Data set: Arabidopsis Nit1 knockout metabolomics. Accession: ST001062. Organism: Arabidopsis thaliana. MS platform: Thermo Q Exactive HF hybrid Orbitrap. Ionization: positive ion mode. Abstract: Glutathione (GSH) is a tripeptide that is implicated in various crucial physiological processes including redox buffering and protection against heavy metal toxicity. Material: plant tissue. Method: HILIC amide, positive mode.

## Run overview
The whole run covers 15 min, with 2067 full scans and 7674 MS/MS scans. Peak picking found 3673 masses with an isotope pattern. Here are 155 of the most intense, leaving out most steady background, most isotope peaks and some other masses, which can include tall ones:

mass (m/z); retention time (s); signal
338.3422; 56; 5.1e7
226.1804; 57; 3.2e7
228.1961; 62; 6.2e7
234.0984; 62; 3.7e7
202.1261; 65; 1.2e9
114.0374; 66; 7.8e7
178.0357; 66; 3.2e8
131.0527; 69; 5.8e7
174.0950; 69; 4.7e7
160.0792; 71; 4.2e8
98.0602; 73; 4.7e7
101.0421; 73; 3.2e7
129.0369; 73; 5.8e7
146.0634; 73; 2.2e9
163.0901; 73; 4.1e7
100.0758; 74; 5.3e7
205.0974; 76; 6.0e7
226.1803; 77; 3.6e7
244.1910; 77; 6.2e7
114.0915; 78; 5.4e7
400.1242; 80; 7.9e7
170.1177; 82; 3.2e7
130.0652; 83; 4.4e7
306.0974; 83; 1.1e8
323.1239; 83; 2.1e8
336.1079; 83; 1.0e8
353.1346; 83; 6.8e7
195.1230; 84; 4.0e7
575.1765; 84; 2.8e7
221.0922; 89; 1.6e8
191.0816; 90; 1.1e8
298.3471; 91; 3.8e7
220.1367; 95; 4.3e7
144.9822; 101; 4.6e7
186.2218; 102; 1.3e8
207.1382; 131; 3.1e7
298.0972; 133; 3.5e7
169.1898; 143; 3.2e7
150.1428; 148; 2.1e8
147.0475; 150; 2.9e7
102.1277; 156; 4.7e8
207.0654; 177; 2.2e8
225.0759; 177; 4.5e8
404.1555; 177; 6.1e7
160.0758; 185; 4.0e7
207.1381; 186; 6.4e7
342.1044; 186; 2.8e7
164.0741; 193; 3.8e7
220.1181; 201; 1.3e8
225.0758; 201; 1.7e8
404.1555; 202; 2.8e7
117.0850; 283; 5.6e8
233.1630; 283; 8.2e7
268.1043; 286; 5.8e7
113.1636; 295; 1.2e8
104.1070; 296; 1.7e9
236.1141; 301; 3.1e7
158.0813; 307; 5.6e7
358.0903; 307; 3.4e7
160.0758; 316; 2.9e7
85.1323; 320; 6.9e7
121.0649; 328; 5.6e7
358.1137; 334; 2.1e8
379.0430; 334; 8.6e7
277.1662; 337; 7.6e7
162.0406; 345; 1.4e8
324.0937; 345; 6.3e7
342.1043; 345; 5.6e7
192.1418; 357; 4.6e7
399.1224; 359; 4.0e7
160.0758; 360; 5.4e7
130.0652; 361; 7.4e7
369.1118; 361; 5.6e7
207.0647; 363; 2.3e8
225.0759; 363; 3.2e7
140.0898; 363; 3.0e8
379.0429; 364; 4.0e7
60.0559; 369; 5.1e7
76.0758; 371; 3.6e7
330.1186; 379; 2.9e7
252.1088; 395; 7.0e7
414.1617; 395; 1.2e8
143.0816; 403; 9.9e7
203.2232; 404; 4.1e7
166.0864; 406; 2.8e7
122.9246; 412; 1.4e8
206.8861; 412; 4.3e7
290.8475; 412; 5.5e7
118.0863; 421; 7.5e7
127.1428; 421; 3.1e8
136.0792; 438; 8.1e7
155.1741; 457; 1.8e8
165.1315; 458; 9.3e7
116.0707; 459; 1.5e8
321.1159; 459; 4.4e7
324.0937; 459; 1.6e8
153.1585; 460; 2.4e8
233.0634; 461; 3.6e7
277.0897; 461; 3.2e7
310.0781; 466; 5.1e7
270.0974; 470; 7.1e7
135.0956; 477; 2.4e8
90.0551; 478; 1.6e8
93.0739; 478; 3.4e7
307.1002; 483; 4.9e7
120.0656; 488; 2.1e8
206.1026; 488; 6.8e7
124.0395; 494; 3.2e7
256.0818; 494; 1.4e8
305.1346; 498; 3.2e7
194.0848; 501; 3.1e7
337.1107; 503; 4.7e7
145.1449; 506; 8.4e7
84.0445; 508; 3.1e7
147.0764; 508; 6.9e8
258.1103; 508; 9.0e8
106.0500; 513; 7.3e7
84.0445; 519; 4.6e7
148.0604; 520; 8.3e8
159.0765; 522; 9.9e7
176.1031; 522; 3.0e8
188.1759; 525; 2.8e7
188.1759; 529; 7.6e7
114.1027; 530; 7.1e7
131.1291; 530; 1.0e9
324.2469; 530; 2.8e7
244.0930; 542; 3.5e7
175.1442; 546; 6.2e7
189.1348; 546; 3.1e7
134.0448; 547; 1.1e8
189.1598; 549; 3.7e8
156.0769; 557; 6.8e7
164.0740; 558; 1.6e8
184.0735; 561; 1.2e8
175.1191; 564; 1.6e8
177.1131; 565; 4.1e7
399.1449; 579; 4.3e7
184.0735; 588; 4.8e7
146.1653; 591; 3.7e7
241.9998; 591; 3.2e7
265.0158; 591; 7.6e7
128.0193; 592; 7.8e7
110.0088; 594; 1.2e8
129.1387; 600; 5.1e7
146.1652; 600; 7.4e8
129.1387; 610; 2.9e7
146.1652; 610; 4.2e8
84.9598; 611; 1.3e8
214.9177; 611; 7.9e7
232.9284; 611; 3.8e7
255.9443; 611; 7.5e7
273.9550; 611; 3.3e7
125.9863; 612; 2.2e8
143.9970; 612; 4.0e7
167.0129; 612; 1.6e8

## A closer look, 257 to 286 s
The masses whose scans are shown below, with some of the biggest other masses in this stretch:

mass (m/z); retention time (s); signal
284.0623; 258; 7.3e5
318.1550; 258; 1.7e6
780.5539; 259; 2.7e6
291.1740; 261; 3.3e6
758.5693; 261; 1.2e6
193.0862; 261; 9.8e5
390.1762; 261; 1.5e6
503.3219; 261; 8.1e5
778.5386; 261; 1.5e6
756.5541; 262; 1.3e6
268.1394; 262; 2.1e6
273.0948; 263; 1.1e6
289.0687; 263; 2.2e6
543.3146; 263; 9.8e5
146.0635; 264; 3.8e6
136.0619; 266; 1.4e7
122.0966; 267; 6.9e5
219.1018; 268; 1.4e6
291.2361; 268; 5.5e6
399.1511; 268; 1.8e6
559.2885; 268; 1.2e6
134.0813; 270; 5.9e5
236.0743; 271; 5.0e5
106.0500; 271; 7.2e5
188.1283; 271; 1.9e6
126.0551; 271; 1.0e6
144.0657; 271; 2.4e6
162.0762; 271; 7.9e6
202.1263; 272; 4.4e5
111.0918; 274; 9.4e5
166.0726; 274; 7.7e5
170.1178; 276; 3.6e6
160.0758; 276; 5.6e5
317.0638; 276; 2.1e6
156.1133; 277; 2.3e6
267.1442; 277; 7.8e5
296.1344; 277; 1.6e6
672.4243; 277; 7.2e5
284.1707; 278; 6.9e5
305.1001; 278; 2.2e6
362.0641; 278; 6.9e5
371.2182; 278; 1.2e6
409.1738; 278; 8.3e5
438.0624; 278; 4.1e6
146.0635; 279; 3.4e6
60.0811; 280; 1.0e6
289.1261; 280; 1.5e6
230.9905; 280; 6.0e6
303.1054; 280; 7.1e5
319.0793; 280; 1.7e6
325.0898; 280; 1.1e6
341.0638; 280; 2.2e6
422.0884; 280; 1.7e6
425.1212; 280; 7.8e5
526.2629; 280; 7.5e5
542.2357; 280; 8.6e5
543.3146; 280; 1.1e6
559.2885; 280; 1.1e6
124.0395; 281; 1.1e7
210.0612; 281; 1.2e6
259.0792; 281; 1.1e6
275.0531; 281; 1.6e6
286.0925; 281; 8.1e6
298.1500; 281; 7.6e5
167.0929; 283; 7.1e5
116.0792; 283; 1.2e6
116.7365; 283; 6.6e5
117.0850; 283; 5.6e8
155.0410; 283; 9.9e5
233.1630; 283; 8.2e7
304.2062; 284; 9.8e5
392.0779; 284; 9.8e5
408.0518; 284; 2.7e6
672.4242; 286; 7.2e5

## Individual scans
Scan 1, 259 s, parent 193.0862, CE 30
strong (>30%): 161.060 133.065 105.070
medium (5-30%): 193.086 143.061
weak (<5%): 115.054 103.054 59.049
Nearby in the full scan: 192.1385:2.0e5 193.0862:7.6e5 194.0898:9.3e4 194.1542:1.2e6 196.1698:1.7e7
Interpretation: Composition C11H13O3+; not identified further. Likely class: Phenols.
Peak formulas, by exact mass: 105.070 C8H9+ loss of C3H4O3; 115.054 C9H7+ loss of C2H6O3; 133.065 C9H9O+ loss of C2H4O2; 161.060 C10H9O2+ loss of CH4O; 193.086 C11H13O3+ precursor

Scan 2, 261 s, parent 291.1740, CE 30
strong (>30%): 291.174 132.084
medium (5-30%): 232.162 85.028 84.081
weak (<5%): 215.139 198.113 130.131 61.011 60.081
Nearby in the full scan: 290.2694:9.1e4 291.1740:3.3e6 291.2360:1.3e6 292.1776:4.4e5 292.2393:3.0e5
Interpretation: C13H27N2O3S+; most likely C13H26N2O3S as [M+H]+. No structure assigned.
Peak formulas, by exact mass: 84.081 C5H10N+; 85.028 C4H5O2+; 132.084 C6H14NS+; 291.174 C13H27N2O3S+ precursor

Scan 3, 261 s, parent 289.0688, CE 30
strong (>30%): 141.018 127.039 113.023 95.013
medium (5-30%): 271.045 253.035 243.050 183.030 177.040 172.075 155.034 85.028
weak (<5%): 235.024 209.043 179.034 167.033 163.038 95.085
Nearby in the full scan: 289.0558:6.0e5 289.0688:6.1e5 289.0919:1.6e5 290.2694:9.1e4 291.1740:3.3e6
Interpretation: C10H18KO7+; most likely C10H18O7 as [M+K]+. No structure assigned. Another ion of the same compound would help confirm this.
Peak formulas, by exact mass: 85.028 C4H5O2+; 95.013 C5H3O2+; 113.023 C5H5O3+; 127.039 C6H7O3+; 141.018 C6H5O4+; 155.034 C7H7O4+; 163.038 C9H7O3+; 177.040 C6H9O6+

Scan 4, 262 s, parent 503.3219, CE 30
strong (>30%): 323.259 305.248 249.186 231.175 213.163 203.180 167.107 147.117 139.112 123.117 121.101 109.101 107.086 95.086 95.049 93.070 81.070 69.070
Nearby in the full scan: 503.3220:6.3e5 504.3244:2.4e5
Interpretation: Composition C26H47O9+; not identified further.
Peak formulas, by exact mass: 69.070 C5H9+; 81.070 C6H9+; 93.070 C7H9+; 95.049 C6H7O+; 95.086 C7H11+; 107.086 C8H11+; 109.101 C8H13+; 121.101 C9H13+; 123.117 C9H15+; 139.112 C9H15O+; 147.117 C11H15+; 167.107 C10H15O2+; 203.180 C15H23+; 213.163 C16H21+; 231.175 C16H23O+; 249.186 C16H25O2+; 305.248 C20H33O2+; 323.259 C20H35O3+

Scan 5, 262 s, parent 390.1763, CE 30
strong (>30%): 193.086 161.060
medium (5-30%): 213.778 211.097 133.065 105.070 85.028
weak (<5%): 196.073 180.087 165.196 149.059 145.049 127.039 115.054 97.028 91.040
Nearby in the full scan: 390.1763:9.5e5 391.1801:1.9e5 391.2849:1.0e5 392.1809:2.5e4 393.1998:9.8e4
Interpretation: Syringin, C17H24O9, [M+NH4]+, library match (level 2). SMILES COc1cc(C=CCO)cc(OC)c1OC1OC(CO)C(O)C(O)C1O Isomers are not excluded.
Peak formulas, by exact mass: 85.028 C4H5O2+; 91.040 C3H7O3+; 97.028 C5H5O2+; 105.070 C8H9+; 115.054 C9H7+; 127.039 C6H7O3+; 133.065 C9H9O+; 145.049 C6H9O4+; 149.059 C9H9O2+; 161.060 C10H9O2+; 193.086 C11H13O3+; 211.097 C11H15O4+

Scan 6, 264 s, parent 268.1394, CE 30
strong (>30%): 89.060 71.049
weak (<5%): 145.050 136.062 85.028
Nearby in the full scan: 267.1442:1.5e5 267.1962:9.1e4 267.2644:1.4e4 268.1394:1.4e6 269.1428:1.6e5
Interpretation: Comes out with scan 3, and together they fit one molecule, C10H18O7, as [M+K]+ there and [M+NH4]+ here. That would make the ion C10H22NO7+.
Peak formulas, by exact mass: 71.049 C4H7O+; 89.060 C4H9O2+

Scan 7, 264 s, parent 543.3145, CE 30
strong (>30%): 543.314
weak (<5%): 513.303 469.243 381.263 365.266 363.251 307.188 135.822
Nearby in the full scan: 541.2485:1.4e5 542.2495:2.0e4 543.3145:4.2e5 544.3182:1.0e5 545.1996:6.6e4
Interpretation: C26H48NaO10+; most likely C26H48O10 as [M+Na]+. No structure assigned.
Peak formulas, by exact mass: 307.188 C16H28NaO4+; 363.251 C20H36NaO4+; 365.266 C20H38NaO4+; 381.263 C22H37O5+; 513.303 C25H46NaO9+ loss of CH2O; 543.314 C26H48NaO10+ precursor

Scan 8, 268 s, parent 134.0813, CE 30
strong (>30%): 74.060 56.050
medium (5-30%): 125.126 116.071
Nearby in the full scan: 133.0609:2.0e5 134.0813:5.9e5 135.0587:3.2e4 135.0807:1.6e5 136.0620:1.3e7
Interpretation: C5H12NO3+; most likely C5H11NO3 as [M+H]+. No structure assigned.
Peak formulas, by exact mass: 56.050 C3H6N+ loss of C2H6O3; 74.060 C3H8NO+ loss of C2H4O2; 116.071 C5H10NO2+ loss of H2O
Structure candidates for C5H11NO3 [M+H]+, most likely first: methyl (2S)-2-amino-4-hydroxybutanoate, COC(=O)C(N)CCO (in silico) 0.13; methyl (2S,3S)-2-amino-3-hydroxybutanoate, COC(=O)C(N)C(C)O 0.05; none of these 0.82

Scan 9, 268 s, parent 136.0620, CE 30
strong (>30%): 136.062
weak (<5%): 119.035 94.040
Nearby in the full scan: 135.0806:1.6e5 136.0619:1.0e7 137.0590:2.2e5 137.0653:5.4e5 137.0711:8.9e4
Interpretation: Composition C5H6N5+; not identified further.
Peak formulas, by exact mass: 94.040 C4H4N3+ loss of CH2N2; 119.035 C5H3N4+ loss of NH3; 136.062 C5H6N5+ precursor

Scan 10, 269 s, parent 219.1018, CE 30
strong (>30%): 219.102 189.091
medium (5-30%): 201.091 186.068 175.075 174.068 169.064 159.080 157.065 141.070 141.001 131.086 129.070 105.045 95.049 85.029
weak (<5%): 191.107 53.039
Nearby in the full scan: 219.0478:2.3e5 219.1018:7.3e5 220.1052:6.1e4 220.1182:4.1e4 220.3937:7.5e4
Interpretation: Composition C13H15O3+; not identified further.
Peak formulas, by exact mass: 53.039 C4H5+; 85.029 C4H5O2+; 95.049 C6H7O+; 129.070 C10H9+ loss of C3H6O3; 131.086 C10H11+ loss of C3H4O3; 141.070 C11H9+ loss of C2H6O3; 157.065 C11H9O+ loss of C2H6O2; 159.080 C11H11O+ loss of C2H4O2; 169.064 C12H9O+; 174.068 C11H10O2+•; 175.075 C11H11O2+ loss of C2H4O; 189.091 C12H13O2+ loss of CH2O; 191.107 C12H15O2+ loss of CO; 201.091 C13H13O2+ loss of H2O; 219.102 C13H15O3+ precursor
Structure candidates for C13H16O4 [M+H-H2O]+, most likely first: COc1cc(C2OCC3COCC32)ccc1O 0.19; COc1cc(C23COCC2COC3)ccc1O 0.06; none of these 0.75

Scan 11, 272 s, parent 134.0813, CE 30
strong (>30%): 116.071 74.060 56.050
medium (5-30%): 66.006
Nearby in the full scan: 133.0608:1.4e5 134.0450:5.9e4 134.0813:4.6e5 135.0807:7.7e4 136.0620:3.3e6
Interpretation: C5H12NO3+; most likely C5H11NO3 as [M+H]+. No structure assigned.
Peak formulas, by exact mass: 56.050 C3H6N+ loss of C2H6O3; 74.060 C3H8NO+ loss of C2H4O2; 116.071 C5H10NO2+ loss of H2O
Structure candidates for C5H11NO3 [M+H]+, most likely first: methyl (2S)-2-amino-4-hydroxybutanoate, COC(=O)C(N)CCO (in silico) 0.13; methyl (2S,3S)-2-amino-3-hydroxybutanoate, COC(=O)C(N)C(C)O 0.05; none of these 0.82

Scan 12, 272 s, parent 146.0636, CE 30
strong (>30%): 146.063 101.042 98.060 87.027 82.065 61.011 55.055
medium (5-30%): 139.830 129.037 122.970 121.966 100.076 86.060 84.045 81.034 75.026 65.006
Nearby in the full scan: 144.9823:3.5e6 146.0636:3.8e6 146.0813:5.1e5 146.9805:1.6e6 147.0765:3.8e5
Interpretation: Composition C6H12NOS+; not identified further. Likely class: Sulfoxides.
Peak formulas, by exact mass: 55.055 C4H7+ loss of C2H5NOS; 61.011 C2H5S+ loss of C4H7NO; 65.006 CH5OS+ loss of C5H7N; 75.026 C3H7S+ loss of C3H5NO; 81.034 C5H5O+; 82.065 C5H8N+ loss of CH4OS; 84.045 C4H6NO+ loss of C2H6S; 86.060 C4H8NO+ loss of C2H4S; 87.027 C4H7S+ loss of C2H5NO; 98.060 C5H8NO+ loss of CH4S; 100.076 C5H10NO+ loss of CH2S; 101.042 C5H9S+ loss of CH3NO; 129.037 C6H9OS+ loss of NH3; 146.063 C6H12NOS+ precursor

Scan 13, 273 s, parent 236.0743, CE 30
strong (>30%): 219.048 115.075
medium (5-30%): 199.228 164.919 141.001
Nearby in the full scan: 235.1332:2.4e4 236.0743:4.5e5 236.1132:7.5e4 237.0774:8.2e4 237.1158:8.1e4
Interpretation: Composition C12H14NO2S+; not identified further.
Peak formulas, by exact mass: 115.075 C6H11O2+; 141.001 C6H5O2S+ loss of C6H9N; 219.048 C12H11O2S+ loss of NH3

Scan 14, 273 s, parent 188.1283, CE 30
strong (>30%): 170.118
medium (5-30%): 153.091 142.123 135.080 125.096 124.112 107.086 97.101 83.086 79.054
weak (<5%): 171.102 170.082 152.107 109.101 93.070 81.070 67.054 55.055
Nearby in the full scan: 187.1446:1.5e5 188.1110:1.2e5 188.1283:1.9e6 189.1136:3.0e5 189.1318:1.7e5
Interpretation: C9H18NO3+; most likely C9H17NO3 as [M+H]+. No structure assigned.
Peak formulas, by exact mass: 55.055 C4H7+; 79.054 C6H7+; 83.086 C6H11+; 97.101 C7H13+ loss of C2H5NO3; 107.086 C8H11+; 124.112 C8H14N+ loss of CH2O2 + H2O; 125.096 C8H13O+ loss of CH5NO2; 135.080 C9H11O+ loss of 2 H2O + NH3; 142.123 C8H16NO+ loss of CH2O2; 152.107 C9H14NO+ loss of 2 H2O; 153.091 C9H13O2+ loss of H2O + NH3; 170.118 C9H16NO2+ loss of H2O
Structure candidates for C9H17NO3 [M+H]+, most likely first: 9-amino-9-oxononanoic acid, NC(=O)CCCCCCCC(=O)O 0.35; 8-amino-7-oxononanoic acid, CC(N)C(=O)CCCCCC(=O)O 0.07; 8-amino-2-methyl-8-oxooctanoic acid, CC(CCCCCC(N)=O)C(=O)O 0.05; none of these 0.53

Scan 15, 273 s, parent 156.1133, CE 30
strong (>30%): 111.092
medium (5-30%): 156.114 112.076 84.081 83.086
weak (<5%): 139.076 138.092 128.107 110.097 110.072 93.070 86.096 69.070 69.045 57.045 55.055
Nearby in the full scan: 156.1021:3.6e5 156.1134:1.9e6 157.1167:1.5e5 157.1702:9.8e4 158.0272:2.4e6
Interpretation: C7H14N3O+; most likely C7H13N3O as [M+H]+. No structure assigned.
Peak formulas, by exact mass: 83.086 C6H11+ loss of CH3N3O; 84.081 C5H10N+ loss of C2H4N2O; 111.092 C6H11N2+ loss of CH3NO; 112.076 C6H10NO+ loss of CH4N2; 156.114 C7H14N3O+ precursor

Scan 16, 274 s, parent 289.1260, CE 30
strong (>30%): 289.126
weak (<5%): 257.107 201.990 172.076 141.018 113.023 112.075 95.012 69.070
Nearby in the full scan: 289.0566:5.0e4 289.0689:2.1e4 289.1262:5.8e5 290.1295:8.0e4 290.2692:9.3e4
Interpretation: C11H22NaO7+; most likely C11H22O7 as [M+Na]+. No structure assigned. Another ion of the same compound would help confirm this.
Peak formulas, by exact mass: 69.070 C5H9+; 95.012 C5H3O2+; 113.023 C5H5O3+; 141.018 C6H5O4+; 289.126 C11H22NaO7+ precursor

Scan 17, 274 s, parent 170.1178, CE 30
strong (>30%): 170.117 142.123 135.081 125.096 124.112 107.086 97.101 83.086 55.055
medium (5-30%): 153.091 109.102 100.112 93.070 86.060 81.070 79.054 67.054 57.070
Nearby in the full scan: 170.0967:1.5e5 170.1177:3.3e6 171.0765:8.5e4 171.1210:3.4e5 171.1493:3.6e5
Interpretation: Composition C9H16NO2+; not identified further.
Peak formulas, by exact mass: 55.055 C4H7+; 57.070 C4H9+; 67.054 C5H7+; 79.054 C6H7+ loss of C3H9NO2; 81.070 C6H9+ loss of C3H7NO2; 83.086 C6H11+ loss of C3H5NO2; 86.060 C4H8NO+ loss of C5H8O; 93.070 C7H9+ loss of C2H7NO2; 97.101 C7H13+ loss of C2H3NO2; 100.112 C6H14N+ loss of C3H2O2; 107.086 C8H11+ loss of CH5NO2; 109.102 C8H13+ loss of CH3NO2; 124.112 C8H14N+ loss of CH2O2; 125.096 C8H13O+ loss of CH3NO; 135.081 C9H11O+ loss of H2O + NH3; 142.123 C8H16NO+ loss of CO; 153.091 C9H13O2+ loss of NH3; 170.117 C9H16NO2+ precursor

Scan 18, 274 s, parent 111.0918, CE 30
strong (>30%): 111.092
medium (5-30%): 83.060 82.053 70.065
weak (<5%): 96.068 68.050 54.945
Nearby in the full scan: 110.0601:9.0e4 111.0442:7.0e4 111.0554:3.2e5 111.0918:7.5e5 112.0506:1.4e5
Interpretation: Composition C6H11N2+; not identified further.
Peak formulas, by exact mass: 68.050 C4H6N+ loss of C2H5N; 70.065 C4H8N+ loss of C2H3N; 83.060 C4H7N2+ loss of C2H4; 111.092 C6H11N2+ precursor

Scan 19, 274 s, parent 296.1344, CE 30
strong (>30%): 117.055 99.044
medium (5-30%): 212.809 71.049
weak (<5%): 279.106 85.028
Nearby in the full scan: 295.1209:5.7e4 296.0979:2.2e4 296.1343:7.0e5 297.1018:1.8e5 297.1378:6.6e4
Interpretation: Composition C11H22NO8+; not identified further.
Peak formulas, by exact mass: 71.049 C4H7O+; 99.044 C5H7O2+; 117.055 C5H9O3+

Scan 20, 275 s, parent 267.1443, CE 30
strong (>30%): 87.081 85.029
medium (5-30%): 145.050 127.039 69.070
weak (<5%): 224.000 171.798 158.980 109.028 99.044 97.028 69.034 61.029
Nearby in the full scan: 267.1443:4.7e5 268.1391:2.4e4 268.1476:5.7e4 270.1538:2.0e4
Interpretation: C11H23O7+; most likely C11H22O7 as [M+H]+. No structure assigned.
Peak formulas, by exact mass: 69.034 C4H5O+; 69.070 C5H9+; 85.029 C4H5O2+; 87.081 C5H11O+; 97.028 C5H5O2+; 127.039 C6H7O3+; 145.050 C6H9O4+
Structure candidates for C11H22O7 [M+H]+, most likely first: 2-(hydroxymethyl)-6-(4-hydroxypentoxy)oxane-3,4,5-triol, CC(O)CCCOC1OC(CO)C(O)C(O)C1O 0.15; CC(CCO)COC1OC(CO)C(O)C(O)C1O (in silico) 0.03; none of these 0.82

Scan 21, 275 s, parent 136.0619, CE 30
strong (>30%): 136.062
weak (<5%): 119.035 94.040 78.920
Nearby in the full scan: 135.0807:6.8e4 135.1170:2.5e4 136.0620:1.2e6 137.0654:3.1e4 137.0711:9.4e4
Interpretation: Composition C5H6N5+; not identified further.
Peak formulas, by exact mass: 94.040 C4H4N3+ loss of CH2N2; 119.035 C5H3N4+ loss of NH3; 136.062 C5H6N5+ precursor

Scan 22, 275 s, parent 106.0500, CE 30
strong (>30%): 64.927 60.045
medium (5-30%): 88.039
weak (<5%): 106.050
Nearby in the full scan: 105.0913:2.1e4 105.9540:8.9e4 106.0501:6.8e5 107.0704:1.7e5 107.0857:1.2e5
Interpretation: C3H8NO3+; most likely C3H7NO3 as [M+H]+. No structure assigned.
Peak formulas, by exact mass: 60.045 C2H6NO+ loss of CH2O2; 88.039 C3H6NO2+ loss of H2O; 106.050 C3H8NO3+ precursor
Structure candidates for C3H7NO3 [M+H]+, most likely first: SERINE, NC(CO)C(=O)O 0.41; none of these 0.59

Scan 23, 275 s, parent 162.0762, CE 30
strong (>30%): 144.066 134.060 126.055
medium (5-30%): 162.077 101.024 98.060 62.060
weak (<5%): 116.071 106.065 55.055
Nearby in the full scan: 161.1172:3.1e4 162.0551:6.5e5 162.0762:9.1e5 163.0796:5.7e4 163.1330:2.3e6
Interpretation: C6H12NO4+; most likely C6H11NO4 as [M+H]+. No structure assigned.
Peak formulas, by exact mass: 62.060 C2H8NO+; 98.060 C5H8NO+ loss of CH2O2 + H2O; 101.024 C4H5O3+ loss of C2H7NO; 126.055 C6H8NO2+ loss of 2 H2O; 144.066 C6H10NO3+ loss of H2O; 162.077 C6H12NO4+ precursor
Structure candidates for C6H11NO4 [M+H]+, most likely first: 4-(2-aminoethoxy)-4-oxobutanoic acid, NCCOC(=O)CCC(=O)O 0.10; 4-(2-hydroxyethylamino)-4-oxobutanoic acid, O=C(O)CCC(=O)NCCO 0.07; none of these 0.83

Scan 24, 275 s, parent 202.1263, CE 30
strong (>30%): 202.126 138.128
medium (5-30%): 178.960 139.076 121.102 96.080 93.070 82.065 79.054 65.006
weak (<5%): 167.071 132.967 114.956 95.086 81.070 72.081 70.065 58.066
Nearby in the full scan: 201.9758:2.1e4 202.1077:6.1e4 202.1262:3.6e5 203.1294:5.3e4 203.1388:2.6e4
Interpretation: [M+H]+ of C10H19NOS: 9-methanesulfinylnonanenitrile, C[S+]([O-])CCCCCCCCC#N, or an isomer much like it.
Peak formulas, by exact mass: 58.066 C3H8N+; 65.006 CH5OS+; 72.081 C4H10N+; 79.054 C6H7+; 81.070 C6H9+; 82.065 C5H8N+; 93.070 C7H9+; 95.086 C7H11+; 96.080 C6H10N+; 121.102 C9H13+; 138.128 C9H16N+ loss of CH4OS; 202.126 C10H20NOS+ precursor
Structure candidates for C10H19NOS [M+H]+, most likely first: 9-methanesulfinylnonanenitrile, C[S+]([O-])CCCCCCCCC#N 0.47; none of these 0.53

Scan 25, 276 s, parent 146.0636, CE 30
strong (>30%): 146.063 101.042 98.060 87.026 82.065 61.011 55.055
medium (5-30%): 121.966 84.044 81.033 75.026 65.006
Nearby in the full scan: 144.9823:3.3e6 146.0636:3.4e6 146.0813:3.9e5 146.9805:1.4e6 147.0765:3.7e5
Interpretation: Composition C6H12NOS+; not identified further. Likely class: Sulfoxides.
Peak formulas, by exact mass: 55.055 C4H7+ loss of C2H5NOS; 61.011 C2H5S+ loss of C4H7NO; 65.006 CH5OS+ loss of C5H7N; 75.026 C3H7S+ loss of C3H5NO; 81.033 C5H5O+; 82.065 C5H8N+ loss of CH4OS; 84.044 C4H6NO+ loss of C2H6S; 87.026 C4H7S+ loss of C2H5NO; 98.060 C5H8NO+ loss of CH4S; 101.042 C5H9S+ loss of CH3NO; 146.063 C6H12NOS+ precursor

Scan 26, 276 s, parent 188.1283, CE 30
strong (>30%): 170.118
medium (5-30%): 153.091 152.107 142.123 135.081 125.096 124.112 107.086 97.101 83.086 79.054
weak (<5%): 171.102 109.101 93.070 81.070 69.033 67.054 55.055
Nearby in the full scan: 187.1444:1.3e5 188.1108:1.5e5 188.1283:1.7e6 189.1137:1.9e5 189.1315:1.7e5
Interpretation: C9H18NO3+; most likely C9H17NO3 as [M+H]+. No structure assigned. Likely class: Fatty Acyls.
Peak formulas, by exact mass: 67.054 C5H7+; 79.054 C6H7+; 83.086 C6H11+; 97.101 C7H13+ loss of C2H5NO3; 107.086 C8H11+; 124.112 C8H14N+ loss of CH2O2 + H2O; 125.096 C8H13O+ loss of CH5NO2; 135.081 C9H11O+ loss of 2 H2O + NH3; 142.123 C8H16NO+ loss of CH2O2; 152.107 C9H14NO+ loss of 2 H2O; 153.091 C9H13O2+ loss of H2O + NH3; 170.118 C9H16NO2+ loss of H2O
Structure candidates for C9H17NO3 [M+H]+, most likely first: 9-amino-9-oxononanoic acid, NC(=O)CCCCCCCC(=O)O 0.35; 8-amino-7-oxononanoic acid, CC(N)C(=O)CCCCCC(=O)O 0.07; 8-amino-2-methyl-8-oxooctanoic acid, CC(CCCCCC(N)=O)C(=O)O 0.05; none of these 0.53

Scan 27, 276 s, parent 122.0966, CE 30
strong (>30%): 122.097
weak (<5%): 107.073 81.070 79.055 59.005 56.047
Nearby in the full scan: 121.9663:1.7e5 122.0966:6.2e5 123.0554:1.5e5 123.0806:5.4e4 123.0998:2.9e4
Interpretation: Composition C8H12N+; not identified further.
Peak formulas, by exact mass: 79.055 C6H7+ loss of C2H5N; 81.070 C6H9+ loss of C2H3N; 107.073 C7H9N+•; 122.097 C8H12N+ precursor

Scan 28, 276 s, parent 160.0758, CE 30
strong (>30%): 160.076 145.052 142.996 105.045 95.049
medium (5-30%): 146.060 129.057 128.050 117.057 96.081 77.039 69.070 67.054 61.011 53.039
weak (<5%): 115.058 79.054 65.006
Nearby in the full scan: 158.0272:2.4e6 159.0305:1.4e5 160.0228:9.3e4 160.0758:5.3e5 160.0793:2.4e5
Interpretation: Composition C10H10NO+; not identified further.
Peak formulas, by exact mass: 53.039 C4H5+; 67.054 C5H7+ loss of C5H3NO; 77.039 C6H5+ loss of C4H5NO; 79.054 C6H7+ loss of C4H3NO; 95.049 C6H7O+ loss of C4H3N; 117.057 C8H7N+•; 128.050 C9H6N+ loss of CH4O; 145.052 C9H7NO+•; 146.060 C9H8NO+ loss of CH2; 160.076 C10H10NO+ precursor

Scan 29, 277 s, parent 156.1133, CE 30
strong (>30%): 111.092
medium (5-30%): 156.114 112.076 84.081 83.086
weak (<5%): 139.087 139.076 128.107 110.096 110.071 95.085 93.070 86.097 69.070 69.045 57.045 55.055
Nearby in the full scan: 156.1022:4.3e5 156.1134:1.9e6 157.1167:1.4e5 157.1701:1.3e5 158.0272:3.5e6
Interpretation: C7H14N3O+; most likely C7H13N3O as [M+H]+. No structure assigned.
Peak formulas, by exact mass: 83.086 C6H11+ loss of CH3N3O; 84.081 C5H10N+ loss of C2H4N2O; 111.092 C6H11N2+ loss of CH3NO; 112.076 C6H10NO+ loss of CH4N2; 156.114 C7H14N3O+ precursor

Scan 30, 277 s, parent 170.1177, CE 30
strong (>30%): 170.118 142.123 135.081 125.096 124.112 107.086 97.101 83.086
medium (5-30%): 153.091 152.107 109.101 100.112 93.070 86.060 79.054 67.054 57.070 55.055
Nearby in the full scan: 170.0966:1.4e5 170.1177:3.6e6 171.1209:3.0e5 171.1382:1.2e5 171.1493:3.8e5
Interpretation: Composition C9H16NO2+; not identified further.
Peak formulas, by exact mass: 55.055 C4H7+; 57.070 C4H9+; 67.054 C5H7+; 79.054 C6H7+ loss of C3H9NO2; 83.086 C6H11+ loss of C3H5NO2; 86.060 C4H8NO+ loss of C5H8O; 93.070 C7H9+ loss of C2H7NO2; 97.101 C7H13+ loss of C2H3NO2; 100.112 C6H14N+ loss of C3H2O2; 107.086 C8H11+ loss of CH5NO2; 109.101 C8H13+ loss of CH3NO2; 124.112 C8H14N+ loss of CH2O2; 125.096 C8H13O+ loss of CH3NO; 135.081 C9H11O+ loss of H2O + NH3; 142.123 C8H16NO+ loss of CO; 152.107 C9H14NO+ loss of H2O; 153.091 C9H13O2+ loss of NH3; 170.118 C9H16NO2+ precursor

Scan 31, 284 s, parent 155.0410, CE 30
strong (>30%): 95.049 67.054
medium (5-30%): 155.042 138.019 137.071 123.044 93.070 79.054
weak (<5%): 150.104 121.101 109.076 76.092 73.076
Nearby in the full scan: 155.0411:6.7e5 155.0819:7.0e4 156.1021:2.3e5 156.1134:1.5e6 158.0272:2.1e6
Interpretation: Fragments with one fitting formula: 95.049 C6H7O+, 93.070 C7H9+, 79.054 C6H7+. Formula: undetermined. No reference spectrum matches.

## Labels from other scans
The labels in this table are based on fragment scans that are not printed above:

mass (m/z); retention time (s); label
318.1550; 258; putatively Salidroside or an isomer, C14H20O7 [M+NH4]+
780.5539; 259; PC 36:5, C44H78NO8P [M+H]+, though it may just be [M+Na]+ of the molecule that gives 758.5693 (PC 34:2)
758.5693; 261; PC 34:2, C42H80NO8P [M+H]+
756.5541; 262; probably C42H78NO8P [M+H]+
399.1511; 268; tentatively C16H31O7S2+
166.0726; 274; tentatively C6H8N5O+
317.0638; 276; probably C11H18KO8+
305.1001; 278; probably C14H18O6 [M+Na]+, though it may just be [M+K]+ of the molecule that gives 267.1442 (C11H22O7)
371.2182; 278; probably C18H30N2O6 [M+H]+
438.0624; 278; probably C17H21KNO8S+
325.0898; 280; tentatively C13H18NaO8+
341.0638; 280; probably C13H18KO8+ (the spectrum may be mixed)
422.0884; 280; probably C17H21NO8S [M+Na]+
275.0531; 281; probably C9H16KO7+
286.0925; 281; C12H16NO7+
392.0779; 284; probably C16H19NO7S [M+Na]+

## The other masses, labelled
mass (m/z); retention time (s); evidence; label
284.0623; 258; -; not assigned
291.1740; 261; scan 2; probably C13H26N2O3S [M+H]+
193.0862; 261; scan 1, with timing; C11H13O3+, probably an in-source fragment of the molecule that gives 390.1762 (putatively Syringin or an isomer)
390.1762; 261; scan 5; putatively Syringin or an isomer, C17H24O9 [M+NH4]+
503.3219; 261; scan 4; C26H47O9+
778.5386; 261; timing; probably [M+Na]+ of the molecule that gives 756.5541 (C42H78NO8P)
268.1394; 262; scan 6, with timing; probably [M+NH4]+ of the molecule that gives 289.0687 (C10H18O7)
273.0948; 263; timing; probably [M+Na]+ of the molecule that gives 289.0687 (C10H18O7)
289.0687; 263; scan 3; probably C10H18O7 [M+K]+
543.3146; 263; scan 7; probably C26H48O10 [M+Na]+
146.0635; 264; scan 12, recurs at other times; C6H12NOS+ (perhaps background, or a peak's tail)
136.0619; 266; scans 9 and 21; C5H6N5+
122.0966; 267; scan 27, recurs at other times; C8H12N+ (perhaps background, or a peak's tail)
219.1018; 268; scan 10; C13H15O3+
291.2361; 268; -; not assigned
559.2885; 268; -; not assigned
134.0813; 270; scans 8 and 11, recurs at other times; probably C5H11NO3 [M+H]+ (perhaps background, or a peak's tail)
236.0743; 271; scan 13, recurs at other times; C12H14NO2S+ (perhaps background, or a peak's tail)
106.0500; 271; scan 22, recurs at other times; probably C3H7NO3 [M+H]+ (perhaps background, or a peak's tail)
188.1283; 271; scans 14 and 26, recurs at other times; probably C9H17NO3 [M+H]+ (perhaps background, or a peak's tail)
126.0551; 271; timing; probably [M+H-2H2O]+ of the molecule that gives 162.0762 (C6H11NO4)
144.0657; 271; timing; probably [M+H-H2O]+ of the molecule that gives 162.0762 (C6H11NO4)
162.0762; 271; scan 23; probably C6H11NO4 [M+H]+
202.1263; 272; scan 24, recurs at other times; 9-methanesulfinylnonanenitrile or an isomer, C10H19NOS [M+H]+ (perhaps background, or a peak's tail)
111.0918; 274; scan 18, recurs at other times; C6H11N2+ (perhaps background, or a peak's tail)
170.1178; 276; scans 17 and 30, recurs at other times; C9H16NO2+ (perhaps background, or a peak's tail)
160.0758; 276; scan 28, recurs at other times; C10H10NO+ (perhaps background, or a peak's tail)
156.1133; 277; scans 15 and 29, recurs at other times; probably C7H13N3O [M+H]+ (perhaps background, or a peak's tail)
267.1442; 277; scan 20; probably C11H22O7 [M+H]+
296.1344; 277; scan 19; C11H22NO8+
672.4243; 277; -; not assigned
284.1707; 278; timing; probably [M+NH4]+ of the molecule that gives 267.1442 (C11H22O7)
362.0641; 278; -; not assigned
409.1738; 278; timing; probably [M+K]+ of the molecule that gives 371.2182 (C18H30N2O6)
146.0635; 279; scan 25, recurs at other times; C6H12NOS+ (perhaps background, or a peak's tail)
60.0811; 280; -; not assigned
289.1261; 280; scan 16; probably C11H22O7 [M+Na]+
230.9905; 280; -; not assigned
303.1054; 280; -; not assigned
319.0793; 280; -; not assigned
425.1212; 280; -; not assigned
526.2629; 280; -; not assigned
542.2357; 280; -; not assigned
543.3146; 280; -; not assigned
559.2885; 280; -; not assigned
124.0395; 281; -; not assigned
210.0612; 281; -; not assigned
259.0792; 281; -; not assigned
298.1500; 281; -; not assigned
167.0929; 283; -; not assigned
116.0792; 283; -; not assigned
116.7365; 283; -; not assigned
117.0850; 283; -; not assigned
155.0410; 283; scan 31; not assigned
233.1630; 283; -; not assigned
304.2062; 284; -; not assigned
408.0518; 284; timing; probably [M+K]+ of the molecule that gives 392.0779 (C16H19NO7S)
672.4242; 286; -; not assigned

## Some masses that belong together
- At 261 s, 2 masses probably come from one molecule, putatively Syringin or an isomer (C17H24O9): 390.1762 [M+NH4]+ and 193.0862 fragment.
- At 262 s, 2 masses probably come from one molecule, C42H78NO8P: 756.5541 [M+H]+ and 778.5386 [M+Na]+.
- At 263 s, 3 masses probably come from one molecule, C10H18O7: 289.0687 [M+K]+, 273.0948 [M+Na]+ and 268.1394 [M+NH4]+.
- At 271 s, 3 masses probably come from one molecule, C6H11NO4: 162.0762 [M+H]+, 144.0657 [M+H-H2O]+ and 126.0551 [M+H-2H2O]+.
- At 277 s, 2 masses probably come from one molecule, C11H22O7: 267.1442 [M+H]+ and 284.1707 [M+NH4]+.
- At 278 s, 2 masses probably come from one molecule, C18H30N2O6: 371.2182 [M+H]+ and 409.1738 [M+K]+.
- At 284 s, 2 masses probably come from one molecule, C16H19NO7S: 392.0779 [M+Na]+ and 408.0518 [M+K]+.